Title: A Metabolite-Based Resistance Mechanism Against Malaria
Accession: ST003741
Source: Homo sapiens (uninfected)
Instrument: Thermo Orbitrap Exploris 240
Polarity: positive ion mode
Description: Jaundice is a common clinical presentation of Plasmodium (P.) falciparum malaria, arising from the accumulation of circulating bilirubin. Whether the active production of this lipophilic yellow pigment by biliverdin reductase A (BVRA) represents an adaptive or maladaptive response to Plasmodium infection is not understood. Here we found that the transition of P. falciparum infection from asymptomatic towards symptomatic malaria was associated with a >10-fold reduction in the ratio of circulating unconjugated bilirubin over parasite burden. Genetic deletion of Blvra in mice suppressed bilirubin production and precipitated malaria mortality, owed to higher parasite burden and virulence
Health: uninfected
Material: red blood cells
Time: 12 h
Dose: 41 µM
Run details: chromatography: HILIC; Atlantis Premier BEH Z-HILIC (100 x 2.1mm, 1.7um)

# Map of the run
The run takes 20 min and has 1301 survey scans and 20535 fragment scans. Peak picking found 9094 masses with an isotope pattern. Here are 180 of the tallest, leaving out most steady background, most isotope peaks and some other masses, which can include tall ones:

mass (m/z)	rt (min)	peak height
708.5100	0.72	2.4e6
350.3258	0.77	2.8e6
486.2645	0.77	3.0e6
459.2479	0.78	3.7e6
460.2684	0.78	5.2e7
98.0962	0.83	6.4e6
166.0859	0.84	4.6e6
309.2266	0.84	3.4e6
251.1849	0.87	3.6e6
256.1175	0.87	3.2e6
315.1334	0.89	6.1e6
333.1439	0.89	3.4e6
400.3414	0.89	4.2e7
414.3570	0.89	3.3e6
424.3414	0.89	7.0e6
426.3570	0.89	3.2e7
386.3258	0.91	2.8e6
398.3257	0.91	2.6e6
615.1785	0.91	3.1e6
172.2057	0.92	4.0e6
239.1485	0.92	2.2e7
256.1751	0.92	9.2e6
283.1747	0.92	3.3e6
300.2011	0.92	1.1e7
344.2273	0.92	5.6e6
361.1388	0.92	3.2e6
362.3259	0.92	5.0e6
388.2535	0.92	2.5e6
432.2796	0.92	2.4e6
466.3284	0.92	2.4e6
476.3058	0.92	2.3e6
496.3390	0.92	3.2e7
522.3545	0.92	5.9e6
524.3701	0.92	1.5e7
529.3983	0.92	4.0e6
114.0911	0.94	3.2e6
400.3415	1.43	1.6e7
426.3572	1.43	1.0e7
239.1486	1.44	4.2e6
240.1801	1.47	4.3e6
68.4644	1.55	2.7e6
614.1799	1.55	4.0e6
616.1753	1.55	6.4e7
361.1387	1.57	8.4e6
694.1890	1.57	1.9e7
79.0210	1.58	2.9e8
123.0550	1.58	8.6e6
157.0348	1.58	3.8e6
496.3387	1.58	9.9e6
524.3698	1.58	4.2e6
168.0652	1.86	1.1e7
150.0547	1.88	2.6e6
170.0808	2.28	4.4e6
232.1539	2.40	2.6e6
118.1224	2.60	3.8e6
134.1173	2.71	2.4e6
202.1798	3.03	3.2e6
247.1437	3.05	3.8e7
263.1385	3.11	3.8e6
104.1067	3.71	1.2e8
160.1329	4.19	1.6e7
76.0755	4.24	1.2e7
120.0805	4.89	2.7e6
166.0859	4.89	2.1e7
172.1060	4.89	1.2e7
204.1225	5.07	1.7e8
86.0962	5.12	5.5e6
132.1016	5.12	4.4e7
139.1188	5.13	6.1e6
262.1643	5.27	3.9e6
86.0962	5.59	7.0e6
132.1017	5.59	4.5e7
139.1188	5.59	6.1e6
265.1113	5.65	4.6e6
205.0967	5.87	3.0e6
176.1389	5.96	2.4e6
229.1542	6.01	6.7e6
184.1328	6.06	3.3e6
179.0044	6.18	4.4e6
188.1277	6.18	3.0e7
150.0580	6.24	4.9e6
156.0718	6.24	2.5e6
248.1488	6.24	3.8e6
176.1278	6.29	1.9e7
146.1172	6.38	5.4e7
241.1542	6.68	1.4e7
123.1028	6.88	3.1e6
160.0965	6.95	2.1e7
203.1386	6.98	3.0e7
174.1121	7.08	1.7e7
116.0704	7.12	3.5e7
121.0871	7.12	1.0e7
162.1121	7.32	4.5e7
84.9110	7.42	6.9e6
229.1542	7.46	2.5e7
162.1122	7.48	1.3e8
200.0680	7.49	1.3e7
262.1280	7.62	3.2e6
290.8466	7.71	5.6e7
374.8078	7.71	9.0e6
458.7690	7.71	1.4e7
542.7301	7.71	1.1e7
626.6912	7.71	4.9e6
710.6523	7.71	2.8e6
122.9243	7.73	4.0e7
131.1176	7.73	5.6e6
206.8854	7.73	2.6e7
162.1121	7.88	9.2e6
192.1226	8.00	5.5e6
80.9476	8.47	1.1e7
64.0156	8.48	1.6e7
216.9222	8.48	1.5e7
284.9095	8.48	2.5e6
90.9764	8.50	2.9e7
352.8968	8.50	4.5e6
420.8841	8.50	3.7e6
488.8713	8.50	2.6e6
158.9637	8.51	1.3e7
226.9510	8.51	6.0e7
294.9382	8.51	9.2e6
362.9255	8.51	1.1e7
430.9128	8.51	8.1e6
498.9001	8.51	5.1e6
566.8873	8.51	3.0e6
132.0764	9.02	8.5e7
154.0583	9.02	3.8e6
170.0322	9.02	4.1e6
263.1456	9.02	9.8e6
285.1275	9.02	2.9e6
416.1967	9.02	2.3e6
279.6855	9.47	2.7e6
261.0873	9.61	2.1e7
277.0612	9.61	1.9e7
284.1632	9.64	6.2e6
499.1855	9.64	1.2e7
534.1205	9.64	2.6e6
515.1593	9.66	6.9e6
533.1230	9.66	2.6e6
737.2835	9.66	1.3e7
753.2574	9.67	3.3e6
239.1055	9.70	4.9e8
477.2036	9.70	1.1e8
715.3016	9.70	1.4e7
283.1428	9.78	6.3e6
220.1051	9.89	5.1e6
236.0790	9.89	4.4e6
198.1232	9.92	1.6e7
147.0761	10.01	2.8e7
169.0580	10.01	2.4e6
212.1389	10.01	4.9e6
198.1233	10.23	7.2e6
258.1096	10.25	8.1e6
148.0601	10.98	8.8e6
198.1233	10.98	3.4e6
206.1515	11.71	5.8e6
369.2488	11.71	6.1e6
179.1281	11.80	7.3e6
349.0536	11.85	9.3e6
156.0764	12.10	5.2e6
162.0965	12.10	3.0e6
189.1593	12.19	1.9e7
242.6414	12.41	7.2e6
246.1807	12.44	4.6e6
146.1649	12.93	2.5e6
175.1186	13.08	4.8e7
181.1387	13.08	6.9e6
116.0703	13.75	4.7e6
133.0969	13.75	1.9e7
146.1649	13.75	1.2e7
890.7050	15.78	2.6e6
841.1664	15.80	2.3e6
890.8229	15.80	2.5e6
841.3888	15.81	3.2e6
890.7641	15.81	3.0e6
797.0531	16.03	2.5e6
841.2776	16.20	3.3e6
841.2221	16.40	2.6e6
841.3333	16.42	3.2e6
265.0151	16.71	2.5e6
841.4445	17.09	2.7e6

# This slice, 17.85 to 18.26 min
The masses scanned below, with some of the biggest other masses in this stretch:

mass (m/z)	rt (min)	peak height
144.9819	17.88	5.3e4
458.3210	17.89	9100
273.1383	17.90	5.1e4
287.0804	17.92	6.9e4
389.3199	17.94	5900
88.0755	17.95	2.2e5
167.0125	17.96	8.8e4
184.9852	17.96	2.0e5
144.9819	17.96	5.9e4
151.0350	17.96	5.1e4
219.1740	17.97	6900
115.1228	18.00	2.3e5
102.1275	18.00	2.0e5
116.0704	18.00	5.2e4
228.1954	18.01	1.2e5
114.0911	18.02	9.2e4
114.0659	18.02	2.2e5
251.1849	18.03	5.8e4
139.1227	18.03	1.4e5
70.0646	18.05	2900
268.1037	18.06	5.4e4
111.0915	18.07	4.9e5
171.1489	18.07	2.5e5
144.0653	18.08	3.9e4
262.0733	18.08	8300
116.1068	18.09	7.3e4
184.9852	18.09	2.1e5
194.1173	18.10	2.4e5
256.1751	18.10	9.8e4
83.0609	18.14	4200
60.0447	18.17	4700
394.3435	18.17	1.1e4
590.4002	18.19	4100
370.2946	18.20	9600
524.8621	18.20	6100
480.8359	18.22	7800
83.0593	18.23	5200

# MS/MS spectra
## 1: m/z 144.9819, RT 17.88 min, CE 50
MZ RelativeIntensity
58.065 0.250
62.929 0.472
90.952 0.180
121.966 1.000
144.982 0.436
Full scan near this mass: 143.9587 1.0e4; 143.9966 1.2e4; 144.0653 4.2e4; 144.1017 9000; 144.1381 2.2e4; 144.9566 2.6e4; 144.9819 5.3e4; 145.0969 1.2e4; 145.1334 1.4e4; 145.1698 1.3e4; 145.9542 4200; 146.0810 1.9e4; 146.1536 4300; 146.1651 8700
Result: Likely inorganic or metal-containing ion. The spectrum may be mixed.

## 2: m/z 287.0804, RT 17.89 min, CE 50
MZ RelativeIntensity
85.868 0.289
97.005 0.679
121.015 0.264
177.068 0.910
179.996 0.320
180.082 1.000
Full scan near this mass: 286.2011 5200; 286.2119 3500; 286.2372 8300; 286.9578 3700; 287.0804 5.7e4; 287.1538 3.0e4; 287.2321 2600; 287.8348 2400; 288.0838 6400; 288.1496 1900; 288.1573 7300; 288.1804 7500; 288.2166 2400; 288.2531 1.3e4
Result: Tentative composition C9H21O6P2+. A better scan would help confirm this.

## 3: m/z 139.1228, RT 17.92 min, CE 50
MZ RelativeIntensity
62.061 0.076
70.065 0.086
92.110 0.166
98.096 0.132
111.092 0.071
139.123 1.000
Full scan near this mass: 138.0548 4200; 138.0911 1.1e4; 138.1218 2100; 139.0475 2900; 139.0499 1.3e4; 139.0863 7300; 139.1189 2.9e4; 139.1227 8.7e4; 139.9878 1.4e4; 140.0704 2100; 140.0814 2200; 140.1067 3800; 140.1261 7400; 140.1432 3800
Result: Composition C8H15N2+; not identified further.
Fragment ions: 70.065 C4H8N+ (C4H7N lost) | 98.096 C6H12N+ (C2H3N lost) | 111.092 C6H11N2+ (C2H4 lost) | 139.123 C8H15N2+ precursor

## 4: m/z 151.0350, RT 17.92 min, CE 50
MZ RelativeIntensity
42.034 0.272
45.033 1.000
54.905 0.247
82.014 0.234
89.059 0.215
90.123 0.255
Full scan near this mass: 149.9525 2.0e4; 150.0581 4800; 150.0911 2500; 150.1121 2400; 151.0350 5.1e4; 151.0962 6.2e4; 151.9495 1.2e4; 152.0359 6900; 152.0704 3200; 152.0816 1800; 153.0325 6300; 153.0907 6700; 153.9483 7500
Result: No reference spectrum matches. Formula: undetermined. Low-mass fragments fit 45.033 C2H5O+. The spectrum may be mixed.

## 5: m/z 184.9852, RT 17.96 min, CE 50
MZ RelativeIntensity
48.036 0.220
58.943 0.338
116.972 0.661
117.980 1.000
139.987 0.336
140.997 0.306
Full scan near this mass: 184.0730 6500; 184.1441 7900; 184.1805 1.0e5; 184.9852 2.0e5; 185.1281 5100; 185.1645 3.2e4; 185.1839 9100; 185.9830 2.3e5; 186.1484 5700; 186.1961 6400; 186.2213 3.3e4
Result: Likely inorganic or metal-containing ion.

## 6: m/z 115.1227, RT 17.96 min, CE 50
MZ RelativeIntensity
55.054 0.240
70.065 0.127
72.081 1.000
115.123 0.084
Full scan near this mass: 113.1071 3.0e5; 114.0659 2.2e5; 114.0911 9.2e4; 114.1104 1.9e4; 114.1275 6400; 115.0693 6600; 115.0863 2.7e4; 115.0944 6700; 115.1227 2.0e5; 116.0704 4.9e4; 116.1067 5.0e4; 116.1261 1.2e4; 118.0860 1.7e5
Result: Likely formula C6H14N2 ([M+H]+, ion C6H15N2+).
Ranked candidates for C6H14N2 [M+H]+: 2,4,5-trimethylimidazolidine, CC1NC(C)C(C)N1, p=5% | 2-methyl-1,3-diazepane, CC1NCCCCN1, p=4% | N'-ethenylbutane-1,4-diamine, C=CNCCCCN, p=4% | 2-(aziridin-1-yl)-2-methylpropan-1-amine, CC(C)(CN)N1CC1, p=3% | something else, p=84%
Fragment ions: 55.054 C4H7+ (C2H8N2 lost) | 70.065 C4H8N+ (C2H7N lost) | 72.081 C4H10N+ (C2H5N lost) | 115.123 C6H15N2+ precursor

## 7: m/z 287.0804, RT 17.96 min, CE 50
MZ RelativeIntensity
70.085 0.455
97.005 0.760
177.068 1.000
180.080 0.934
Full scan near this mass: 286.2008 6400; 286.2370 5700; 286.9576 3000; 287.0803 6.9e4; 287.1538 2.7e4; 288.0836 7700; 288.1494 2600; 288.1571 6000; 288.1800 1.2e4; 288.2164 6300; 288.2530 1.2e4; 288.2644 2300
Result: Tentative composition C9H21O6P2+. A better scan would help confirm this.

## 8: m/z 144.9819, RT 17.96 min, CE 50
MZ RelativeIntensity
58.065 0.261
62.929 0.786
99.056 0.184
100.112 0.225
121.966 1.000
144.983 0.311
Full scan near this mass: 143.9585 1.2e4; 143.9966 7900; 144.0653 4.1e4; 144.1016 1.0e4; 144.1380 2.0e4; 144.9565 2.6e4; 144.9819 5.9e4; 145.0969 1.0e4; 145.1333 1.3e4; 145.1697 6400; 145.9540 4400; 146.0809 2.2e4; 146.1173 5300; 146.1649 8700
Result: Likely inorganic or metal-containing ion. A better scan would help confirm this. The spectrum may be mixed.

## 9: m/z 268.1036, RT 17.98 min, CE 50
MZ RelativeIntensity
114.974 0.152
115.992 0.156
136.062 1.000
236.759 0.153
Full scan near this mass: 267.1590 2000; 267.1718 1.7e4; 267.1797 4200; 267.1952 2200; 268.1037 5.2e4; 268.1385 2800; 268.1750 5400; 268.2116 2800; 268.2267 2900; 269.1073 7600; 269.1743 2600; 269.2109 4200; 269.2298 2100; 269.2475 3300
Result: Tentative composition C10H14N5O4+.
Ranked candidates for C10H13N5O4 [M+H]+: 2-(hydroxymethyl)-5-(2-imino-1H-purin-9-yl)oxolane-3,4-diol, N=c1nc2c(c[nH]1)ncn2C1OC(CO)C(O)C1O, p=15% | Adenosine, Nc1ncnc2c1ncn2C1OC(CO)C(O)C1O, p=6% | 2-(6-aminopurin-9-yl)oxane-3,4,5-triol, Nc1ncnc2c1ncn2C1OCC(O)C(O)C1O, p=4% | Nc1nncc2c1ncn2C1OC(CO)C(O)C1O, p=4% | something else, p=71%
Fragment ions: 136.062 C5H6N5+

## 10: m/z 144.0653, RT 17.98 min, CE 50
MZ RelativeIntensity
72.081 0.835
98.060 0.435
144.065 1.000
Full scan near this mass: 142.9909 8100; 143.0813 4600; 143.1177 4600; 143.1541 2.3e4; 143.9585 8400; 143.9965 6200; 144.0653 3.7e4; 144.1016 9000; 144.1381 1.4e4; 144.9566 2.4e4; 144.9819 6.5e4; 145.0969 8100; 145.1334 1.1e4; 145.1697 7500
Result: Likely formula C6H9NO3 ([M+H]+, ion C6H10NO3+). A better scan would help confirm this. The spectrum may be mixed.
Ranked candidates for C6H9NO3 [M+H]+: Trimethadione, CN1C(=O)OC(C)(C)C1=O, p=20% | something else, p=80%
Fragment ions: 72.081 C4H10N+ (C2O3 lost) | 98.060 C5H8NO+ (CH2O2 lost) | 144.065 C6H10NO3+ precursor

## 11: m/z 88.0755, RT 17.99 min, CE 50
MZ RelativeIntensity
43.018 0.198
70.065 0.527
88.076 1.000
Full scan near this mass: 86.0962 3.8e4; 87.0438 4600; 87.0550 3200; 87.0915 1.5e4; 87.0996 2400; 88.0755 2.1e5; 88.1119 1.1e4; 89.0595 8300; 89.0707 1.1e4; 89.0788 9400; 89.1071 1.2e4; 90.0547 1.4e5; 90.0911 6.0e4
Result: Likely formula C4H9NO ([M+H]+, ion C4H10NO+).
Ranked candidates for C4H9NO [M+H]+: Dimethylacetamide, CC(=O)N(C)C, p=24% | 3-aminobutan-2-one, CC(=O)C(C)N, p=7% | pyrrolidin-3-ol, OC1CCNC1, p=4% | 2-(1-Aziridinyl)ethanol, OCCN1CC1, p=3% | something else, p=62%
Fragment ions: 43.018 C2H3O+ (C2H7N lost) | 70.065 C4H8N+ (H2O lost) | 88.076 C4H10NO+ precursor

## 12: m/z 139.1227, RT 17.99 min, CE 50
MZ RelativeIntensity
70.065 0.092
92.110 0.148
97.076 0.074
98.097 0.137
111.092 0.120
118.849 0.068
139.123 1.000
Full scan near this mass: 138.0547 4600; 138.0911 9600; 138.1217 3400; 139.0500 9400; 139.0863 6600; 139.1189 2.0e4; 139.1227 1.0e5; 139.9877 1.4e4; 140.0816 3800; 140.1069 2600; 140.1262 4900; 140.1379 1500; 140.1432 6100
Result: Composition C8H15N2+; not identified further.
Fragment ions: 70.065 C4H8N+ (C4H7N lost) | 97.076 C5H9N2+ (C3H6 lost) | 98.097 C6H12N+ (C2H3N lost) | 111.092 C6H11N2+ (C2H4 lost) | 139.123 C8H15N2+ precursor

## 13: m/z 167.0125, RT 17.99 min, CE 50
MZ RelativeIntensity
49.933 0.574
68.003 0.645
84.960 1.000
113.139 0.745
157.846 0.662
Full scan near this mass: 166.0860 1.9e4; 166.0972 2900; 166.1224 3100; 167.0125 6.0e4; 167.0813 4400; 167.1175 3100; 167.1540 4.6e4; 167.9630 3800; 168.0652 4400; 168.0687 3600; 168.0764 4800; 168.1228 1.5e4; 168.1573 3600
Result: Likely inorganic or metal-containing ion. The spectrum may be mixed.

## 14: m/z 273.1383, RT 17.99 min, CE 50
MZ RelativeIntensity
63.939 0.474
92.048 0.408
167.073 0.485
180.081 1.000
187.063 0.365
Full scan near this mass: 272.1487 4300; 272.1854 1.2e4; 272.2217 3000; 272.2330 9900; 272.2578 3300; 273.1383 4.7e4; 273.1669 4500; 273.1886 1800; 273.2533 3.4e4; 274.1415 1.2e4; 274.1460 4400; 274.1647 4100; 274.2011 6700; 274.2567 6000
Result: Composition C19H17N2+; not identified further. A better scan would help confirm this.
Fragment ions: 167.073 C12H9N+• | 180.081 C13H10N+ (C6H7N lost)

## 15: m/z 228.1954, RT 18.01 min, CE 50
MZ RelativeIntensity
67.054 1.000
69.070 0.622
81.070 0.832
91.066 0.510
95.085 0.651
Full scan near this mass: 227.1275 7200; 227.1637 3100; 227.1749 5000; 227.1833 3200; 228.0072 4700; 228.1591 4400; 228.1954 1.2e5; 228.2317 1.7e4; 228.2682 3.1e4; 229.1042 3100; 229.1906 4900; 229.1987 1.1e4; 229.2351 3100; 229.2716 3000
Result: Composition C13H26NO2+; not identified further.
Fragment ions: 67.054 C5H7+ | 69.070 C5H9+ | 81.070 C6H9+ | 95.085 C7H11+

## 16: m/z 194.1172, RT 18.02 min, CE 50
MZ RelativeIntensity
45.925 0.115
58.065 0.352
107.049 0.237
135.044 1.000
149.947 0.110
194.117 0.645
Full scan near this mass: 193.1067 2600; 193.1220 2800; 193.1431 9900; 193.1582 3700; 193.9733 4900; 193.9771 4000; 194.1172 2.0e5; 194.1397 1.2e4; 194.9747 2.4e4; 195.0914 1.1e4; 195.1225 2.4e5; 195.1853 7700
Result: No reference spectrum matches. Formula: undetermined. Mass differences fit C3H9N to 135.044. Low-mass fragments fit 107.049 C7H7O+, 58.065 C3H8N+.

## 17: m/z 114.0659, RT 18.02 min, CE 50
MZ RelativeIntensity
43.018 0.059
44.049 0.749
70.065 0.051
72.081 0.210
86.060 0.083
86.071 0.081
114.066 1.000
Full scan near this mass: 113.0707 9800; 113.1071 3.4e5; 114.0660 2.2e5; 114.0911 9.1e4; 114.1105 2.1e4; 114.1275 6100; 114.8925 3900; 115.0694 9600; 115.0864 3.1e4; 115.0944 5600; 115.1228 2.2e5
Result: Likely Creatinine, CN1CC(=O)NC1=N (C4H7N3O, [M+H]+). Class: Carboxylic acids and derivatives.
Ranked candidates for C4H7N3O [M+H]+: Creatinine, CN1CC(=O)NC1=N, p=87% | something else, p=13%
Fragment ions: 43.018 C2H3O+ (C2H5N3 lost) | 44.049 C2H6N+ (C2H2N2O lost) | 86.071 C3H8N3+ (CO lost) | 114.066 C4H8N3O+ precursor

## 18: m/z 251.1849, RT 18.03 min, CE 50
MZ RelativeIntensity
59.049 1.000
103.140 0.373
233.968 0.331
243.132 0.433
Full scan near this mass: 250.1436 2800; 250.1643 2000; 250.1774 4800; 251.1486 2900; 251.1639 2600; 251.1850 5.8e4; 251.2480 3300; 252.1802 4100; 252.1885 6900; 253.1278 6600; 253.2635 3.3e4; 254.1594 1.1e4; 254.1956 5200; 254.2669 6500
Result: Tentative composition C12H27O5+. Some main peaks are unassigned, so the spectrum may be mixed.

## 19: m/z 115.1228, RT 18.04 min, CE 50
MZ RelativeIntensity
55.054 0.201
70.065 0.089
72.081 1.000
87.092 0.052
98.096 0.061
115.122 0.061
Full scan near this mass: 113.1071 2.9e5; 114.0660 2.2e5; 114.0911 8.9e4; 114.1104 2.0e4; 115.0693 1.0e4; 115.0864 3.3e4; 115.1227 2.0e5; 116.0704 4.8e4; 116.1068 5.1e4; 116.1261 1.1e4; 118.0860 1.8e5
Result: Likely formula C6H14N2 ([M+H]+, ion C6H15N2+).
Ranked candidates for C6H14N2 [M+H]+: 2,4,5-trimethylimidazolidine, CC1NC(C)C(C)N1, p=5% | 2-methyl-1,3-diazepane, CC1NCCCCN1, p=4% | N'-ethenylbutane-1,4-diamine, C=CNCCCCN, p=4% | 2-(aziridin-1-yl)-2-methylpropan-1-amine, CC(C)(CN)N1CC1, p=3% | something else, p=84%
Fragment ions: 55.054 C4H7+ (C2H8N2 lost) | 70.065 C4H8N+ (C2H7N lost) | 72.081 C4H10N+ (C2H5N lost) | 87.092 C4H11N2+ (C2H4 lost) | 98.096 C6H12N+ (NH3 lost) | 115.122 C6H15N2+ precursor

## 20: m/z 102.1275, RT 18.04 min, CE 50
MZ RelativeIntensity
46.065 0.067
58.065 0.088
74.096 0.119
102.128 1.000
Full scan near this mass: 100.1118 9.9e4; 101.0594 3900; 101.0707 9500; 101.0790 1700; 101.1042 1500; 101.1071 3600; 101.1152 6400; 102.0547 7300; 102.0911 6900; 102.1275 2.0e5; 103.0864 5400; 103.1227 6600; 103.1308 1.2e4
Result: Likely Triethylamine, CCN(CC)CC (C6H15N, [M+H]+).
Ranked candidates for C6H15N [M+H]+: Triethylamine, CCN(CC)CC, p=71% | something else, p=29%
Fragment ions: 46.065 C2H8N+ (C4H8 lost) | 58.065 C3H8N+ (C3H8 lost) | 74.096 C4H12N+ (C2H4 lost) | 102.128 C6H16N+ precursor

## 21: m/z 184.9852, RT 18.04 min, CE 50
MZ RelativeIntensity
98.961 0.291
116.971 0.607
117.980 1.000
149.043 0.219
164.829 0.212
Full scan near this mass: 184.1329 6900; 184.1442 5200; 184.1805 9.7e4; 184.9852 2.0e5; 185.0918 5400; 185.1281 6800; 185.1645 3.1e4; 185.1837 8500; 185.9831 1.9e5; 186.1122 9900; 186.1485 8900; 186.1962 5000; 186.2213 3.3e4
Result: Likely inorganic or metal-containing ion.

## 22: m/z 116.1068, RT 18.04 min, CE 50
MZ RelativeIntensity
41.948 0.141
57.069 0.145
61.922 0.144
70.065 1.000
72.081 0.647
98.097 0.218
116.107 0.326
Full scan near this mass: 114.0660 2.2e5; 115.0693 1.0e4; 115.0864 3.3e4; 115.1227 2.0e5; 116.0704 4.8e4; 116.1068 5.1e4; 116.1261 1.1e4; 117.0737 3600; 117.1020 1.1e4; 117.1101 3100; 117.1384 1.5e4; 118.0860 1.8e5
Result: Composition C6H14NO+; not identified further.
Fragment ions: 57.069 C4H9+ (C2H5NO lost) | 70.065 C4H8N+ (C2H6O lost) | 72.081 C4H10N+ (C2H4O lost) | 98.097 C6H12N+ (H2O lost) | 116.107 C6H14NO+ precursor

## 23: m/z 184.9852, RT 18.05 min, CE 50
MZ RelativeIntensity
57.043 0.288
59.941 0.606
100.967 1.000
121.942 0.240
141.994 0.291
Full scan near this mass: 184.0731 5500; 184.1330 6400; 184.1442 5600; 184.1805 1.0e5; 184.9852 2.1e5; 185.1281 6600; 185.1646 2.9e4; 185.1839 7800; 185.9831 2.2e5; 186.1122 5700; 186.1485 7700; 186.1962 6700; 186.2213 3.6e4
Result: Likely inorganic or metal-containing ion.

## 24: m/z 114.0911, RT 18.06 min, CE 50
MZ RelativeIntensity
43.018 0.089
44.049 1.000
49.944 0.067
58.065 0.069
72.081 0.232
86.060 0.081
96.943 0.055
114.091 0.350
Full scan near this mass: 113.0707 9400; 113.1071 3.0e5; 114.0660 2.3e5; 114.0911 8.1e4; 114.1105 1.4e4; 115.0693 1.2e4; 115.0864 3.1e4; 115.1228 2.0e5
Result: Composition C6H12NO+; not identified further.
Fragment ions: 43.018 C2H3O+ (C4H9N lost) | 44.049 C2H6N+ (C4H6O lost) | 58.065 C3H8N+ (C3H4O lost) | 72.081 C4H10N+ (C2H2O lost) | 86.060 C4H8NO+ (C2H4 lost) | 114.091 C6H12NO+ precursor

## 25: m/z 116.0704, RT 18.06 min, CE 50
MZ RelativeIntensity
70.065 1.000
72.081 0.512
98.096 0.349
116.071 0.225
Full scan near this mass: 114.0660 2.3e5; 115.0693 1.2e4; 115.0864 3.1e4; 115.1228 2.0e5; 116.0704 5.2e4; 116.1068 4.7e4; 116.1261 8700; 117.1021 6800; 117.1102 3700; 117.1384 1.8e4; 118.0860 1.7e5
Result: Likely formula C5H9NO2 ([M+H]+, ion C5H10NO2+).
Ranked candidates for C5H9NO2 [M+H]+: Proline, O=C(O)C1CCCN1, p=35% | Allylglycine, C=CCC(N)C(=O)O, p=3% | something else, p=62%
Fragment ions: 70.065 C4H8N+ (CH2O2 lost) | 72.081 C4H10N+ (CO2 lost) | 116.071 C5H10NO2+ precursor

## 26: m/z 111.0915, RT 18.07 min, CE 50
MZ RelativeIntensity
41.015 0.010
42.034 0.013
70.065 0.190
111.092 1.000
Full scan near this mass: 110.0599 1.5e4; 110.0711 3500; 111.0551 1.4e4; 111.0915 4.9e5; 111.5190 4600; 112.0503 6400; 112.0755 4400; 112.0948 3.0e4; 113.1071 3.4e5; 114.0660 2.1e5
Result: Composition C6H11N2+; not identified further.
Fragment ions: 42.034 C2H4N+ (C4H7N lost) | 70.065 C4H8N+ (C2H3N lost) | 111.092 C6H11N2+ precursor

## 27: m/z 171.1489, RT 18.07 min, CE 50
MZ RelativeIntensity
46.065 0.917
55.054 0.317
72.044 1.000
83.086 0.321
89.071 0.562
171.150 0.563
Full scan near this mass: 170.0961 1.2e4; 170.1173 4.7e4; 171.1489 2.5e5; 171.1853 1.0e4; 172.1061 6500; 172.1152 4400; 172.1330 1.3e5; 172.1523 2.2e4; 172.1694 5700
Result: [M+H]+ of C9H18N2O: 3-Cyclohexyl-1,1-dimethylurea, CN(C)C(=O)NC1CCCCC1.
Ranked candidates for C9H18N2O [M+H]+: 3-Cyclohexyl-1,1-dimethylurea, CN(C)C(=O)NC1CCCCC1, p=92% | something else, p=8%
Fragment ions: 46.065 C2H8N+ | 55.054 C4H7+ | 72.044 C3H6NO+ (C6H13N lost) | 83.086 C6H11+ (*C1CCCCC1) | 89.071 C3H9N2O+ (C6H10 lost) | 171.150 C9H19N2O+ precursor

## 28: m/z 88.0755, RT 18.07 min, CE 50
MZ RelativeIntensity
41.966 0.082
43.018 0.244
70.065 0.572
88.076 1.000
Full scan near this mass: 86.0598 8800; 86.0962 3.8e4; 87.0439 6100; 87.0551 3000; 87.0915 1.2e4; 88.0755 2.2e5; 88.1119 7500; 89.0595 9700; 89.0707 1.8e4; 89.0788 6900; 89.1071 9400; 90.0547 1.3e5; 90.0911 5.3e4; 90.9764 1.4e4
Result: Likely formula C4H9NO ([M+H]+, ion C4H10NO+).
Ranked candidates for C4H9NO [M+H]+: 3-aminobut-3-en-2-ol, C=C(N)C(C)O, p=10% | 2-(1-Aziridinyl)ethanol, OCCN1CC1, p=5% | (1-methylaziridin-2-yl)methanol, CN1CC1CO, p=3% | something else, p=82%
Fragment ions: 43.018 C2H3O+ (C2H7N lost) | 70.065 C4H8N+ (H2O lost) | 88.076 C4H10NO+ precursor

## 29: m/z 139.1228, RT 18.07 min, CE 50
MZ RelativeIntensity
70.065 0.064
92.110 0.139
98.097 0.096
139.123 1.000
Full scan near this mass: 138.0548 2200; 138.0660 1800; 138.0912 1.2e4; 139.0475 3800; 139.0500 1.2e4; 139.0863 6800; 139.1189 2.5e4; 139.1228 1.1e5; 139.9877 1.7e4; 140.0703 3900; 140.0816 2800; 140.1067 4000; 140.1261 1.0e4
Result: Composition C8H15N2+; not identified further.
Fragment ions: 70.065 C4H8N+ (C4H7N lost) | 98.097 C6H12N+ (C2H3N lost) | 139.123 C8H15N2+ precursor

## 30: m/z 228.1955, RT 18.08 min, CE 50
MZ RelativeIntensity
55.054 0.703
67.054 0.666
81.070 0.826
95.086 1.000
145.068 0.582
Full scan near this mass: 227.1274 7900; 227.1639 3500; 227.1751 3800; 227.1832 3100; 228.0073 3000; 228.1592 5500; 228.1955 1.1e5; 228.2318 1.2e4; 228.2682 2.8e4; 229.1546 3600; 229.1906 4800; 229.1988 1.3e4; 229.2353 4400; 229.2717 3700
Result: Composition C13H26NO2+; not identified further.
Fragment ions: 55.054 C4H7+ | 67.054 C5H7+ | 81.070 C6H9+ | 95.086 C7H11+

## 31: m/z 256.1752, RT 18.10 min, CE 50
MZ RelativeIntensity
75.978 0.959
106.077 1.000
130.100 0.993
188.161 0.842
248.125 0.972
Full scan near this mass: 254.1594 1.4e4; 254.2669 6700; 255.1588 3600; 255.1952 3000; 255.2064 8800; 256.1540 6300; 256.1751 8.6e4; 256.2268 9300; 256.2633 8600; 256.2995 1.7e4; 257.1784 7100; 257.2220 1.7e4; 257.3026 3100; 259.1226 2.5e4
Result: Composition C10H26NO6+; not identified further. Another ion of the same compound would help confirm this.
Fragment ions: 106.077 C8H10+•

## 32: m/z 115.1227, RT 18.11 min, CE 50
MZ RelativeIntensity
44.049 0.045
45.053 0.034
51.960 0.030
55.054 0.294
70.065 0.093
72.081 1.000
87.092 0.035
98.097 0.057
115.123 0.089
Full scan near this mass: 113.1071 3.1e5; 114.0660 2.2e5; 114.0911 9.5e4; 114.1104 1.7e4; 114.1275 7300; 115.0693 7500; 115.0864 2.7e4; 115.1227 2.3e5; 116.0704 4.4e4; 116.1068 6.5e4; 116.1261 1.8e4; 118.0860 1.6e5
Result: Likely formula C6H14N2 ([M+H]+, ion C6H15N2+).
Ranked candidates for C6H14N2 [M+H]+: 2,4,5-trimethylimidazolidine, CC1NC(C)C(C)N1, p=5% | 2-methyl-1,3-diazepane, CC1NCCCCN1, p=4% | N'-ethenylbutane-1,4-diamine, C=CNCCCCN, p=4% | 2-(aziridin-1-yl)-2-methylpropan-1-amine, CC(C)(CN)N1CC1, p=3% | something else, p=84%
Fragment ions: 44.049 C2H6N+ (C4H9N lost) | 55.054 C4H7+ (C2H8N2 lost) | 70.065 C4H8N+ (C2H7N lost) | 72.081 C4H10N+ (C2H5N lost) | 98.097 C6H12N+ (NH3 lost) | 115.123 C6H15N2+ precursor

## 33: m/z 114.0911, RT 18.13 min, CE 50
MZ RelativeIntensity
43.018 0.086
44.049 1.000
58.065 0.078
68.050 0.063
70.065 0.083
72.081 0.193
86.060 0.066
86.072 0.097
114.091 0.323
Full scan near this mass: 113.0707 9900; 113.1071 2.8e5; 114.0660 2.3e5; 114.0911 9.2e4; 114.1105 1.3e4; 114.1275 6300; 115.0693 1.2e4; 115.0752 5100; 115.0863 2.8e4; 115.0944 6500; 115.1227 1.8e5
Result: Composition C6H12NO+; not identified further.
Fragment ions: 43.018 C2H3O+ (C4H9N lost) | 44.049 C2H6N+ (C4H6O lost) | 58.065 C3H8N+ (C3H4O lost) | 68.050 C4H6N+ (C2H6O lost) | 70.065 C4H8N+ (C2H4O lost) | 72.081 C4H10N+ (C2H2O lost) | 86.060 C4H8NO+ (C2H4 lost) | 114.091 C6H12NO+ precursor

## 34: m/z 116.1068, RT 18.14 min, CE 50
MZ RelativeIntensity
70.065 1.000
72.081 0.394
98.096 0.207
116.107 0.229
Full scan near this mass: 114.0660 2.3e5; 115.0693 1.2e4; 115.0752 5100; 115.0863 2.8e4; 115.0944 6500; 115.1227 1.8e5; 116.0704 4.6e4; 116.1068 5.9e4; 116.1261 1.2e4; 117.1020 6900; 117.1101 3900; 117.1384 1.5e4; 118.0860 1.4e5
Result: Composition C6H14NO+; not identified further.
Fragment ions: 70.065 C4H8N+ (C2H6O lost) | 72.081 C4H10N+ (C2H4O lost) | 98.096 C6H12N+ (H2O lost) | 116.107 C6H14NO+ precursor

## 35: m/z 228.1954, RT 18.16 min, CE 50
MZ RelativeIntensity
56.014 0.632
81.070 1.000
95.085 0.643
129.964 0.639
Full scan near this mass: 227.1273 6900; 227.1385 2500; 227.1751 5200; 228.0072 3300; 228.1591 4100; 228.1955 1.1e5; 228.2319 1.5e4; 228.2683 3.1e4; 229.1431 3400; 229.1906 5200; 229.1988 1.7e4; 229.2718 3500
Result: Composition C13H26NO2+; not identified further.
Fragment ions: 81.070 C6H9+ | 95.085 C7H11+

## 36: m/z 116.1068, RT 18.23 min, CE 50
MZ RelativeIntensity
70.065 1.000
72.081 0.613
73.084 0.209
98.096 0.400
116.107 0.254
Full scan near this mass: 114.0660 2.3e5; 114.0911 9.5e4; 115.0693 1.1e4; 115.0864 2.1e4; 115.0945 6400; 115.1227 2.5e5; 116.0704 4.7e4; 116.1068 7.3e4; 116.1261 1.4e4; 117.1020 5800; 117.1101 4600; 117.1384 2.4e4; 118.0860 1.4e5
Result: Composition C6H14NO+; not identified further.
Fragment ions: 70.065 C4H8N+ (C2H6O lost) | 72.081 C4H10N+ (C2H4O lost) | 98.096 C6H12N+ (H2O lost) | 116.107 C6H14NO+ precursor

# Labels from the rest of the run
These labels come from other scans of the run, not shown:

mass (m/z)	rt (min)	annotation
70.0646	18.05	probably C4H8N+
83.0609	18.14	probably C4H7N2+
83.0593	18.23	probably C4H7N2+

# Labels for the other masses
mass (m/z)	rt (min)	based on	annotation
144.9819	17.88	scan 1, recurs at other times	probably an inorganic or metal-containing ion (perhaps background, or a peak's tail)
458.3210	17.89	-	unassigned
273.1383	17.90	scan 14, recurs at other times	probably C19H17N2+ (perhaps background, or a peak's tail)
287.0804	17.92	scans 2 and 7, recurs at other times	tentatively C9H21O6P2+ (perhaps background, or a peak's tail)
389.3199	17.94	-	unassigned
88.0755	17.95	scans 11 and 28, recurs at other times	probably C4H9NO [M+H]+ (perhaps background, or a peak's tail)
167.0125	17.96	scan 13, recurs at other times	probably an inorganic or metal-containing ion (perhaps background, or a peak's tail)
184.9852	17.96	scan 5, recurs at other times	probably an inorganic or metal-containing ion (perhaps background, or a peak's tail)
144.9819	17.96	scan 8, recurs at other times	probably an inorganic or metal-containing ion (perhaps background, or a peak's tail)
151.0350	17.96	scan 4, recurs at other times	unassigned (perhaps background, or a peak's tail)
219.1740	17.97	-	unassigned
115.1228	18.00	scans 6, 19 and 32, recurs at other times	probably C6H14N2 [M+H]+ (perhaps background, or a peak's tail)
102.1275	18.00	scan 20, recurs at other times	likely Triethylamine, C6H15N [M+H]+, usually a lab contaminant (perhaps background, or a peak's tail)
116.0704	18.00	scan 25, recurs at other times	probably C5H9NO2 [M+H]+ (perhaps background, or a peak's tail)
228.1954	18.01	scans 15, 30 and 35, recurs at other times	C13H26NO2+ (perhaps background, or a peak's tail)
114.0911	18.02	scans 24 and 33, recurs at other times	C6H12NO+ (perhaps background, or a peak's tail)
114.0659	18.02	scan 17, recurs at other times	likely Creatinine, C4H7N3O [M+H]+ (perhaps background, or a peak's tail)
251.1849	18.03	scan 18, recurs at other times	tentatively C12H27O5+ (the spectrum may be mixed) (perhaps background, or a peak's tail)
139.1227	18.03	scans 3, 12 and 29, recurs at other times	C8H15N2+ (perhaps background, or a peak's tail)
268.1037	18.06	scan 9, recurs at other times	tentatively C10H14N5O4+ (perhaps background, or a peak's tail)
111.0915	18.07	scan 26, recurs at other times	C6H11N2+ (perhaps background, or a peak's tail)
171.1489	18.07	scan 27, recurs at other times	3-Cyclohexyl-1,1-dimethylurea, C9H18N2O [M+H]+ (perhaps background, or a peak's tail)
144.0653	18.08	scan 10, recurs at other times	probably C6H9NO3 [M+H]+ (the spectrum may be mixed) (perhaps background, or a peak's tail)
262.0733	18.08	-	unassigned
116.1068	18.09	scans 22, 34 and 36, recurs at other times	C6H14NO+ (perhaps background, or a peak's tail)
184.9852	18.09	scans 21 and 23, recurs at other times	probably an inorganic or metal-containing ion (perhaps background, or a peak's tail)
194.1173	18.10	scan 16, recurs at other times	unassigned (perhaps background, or a peak's tail)
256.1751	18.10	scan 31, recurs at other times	probably C10H26NO6+ (perhaps background, or a peak's tail)
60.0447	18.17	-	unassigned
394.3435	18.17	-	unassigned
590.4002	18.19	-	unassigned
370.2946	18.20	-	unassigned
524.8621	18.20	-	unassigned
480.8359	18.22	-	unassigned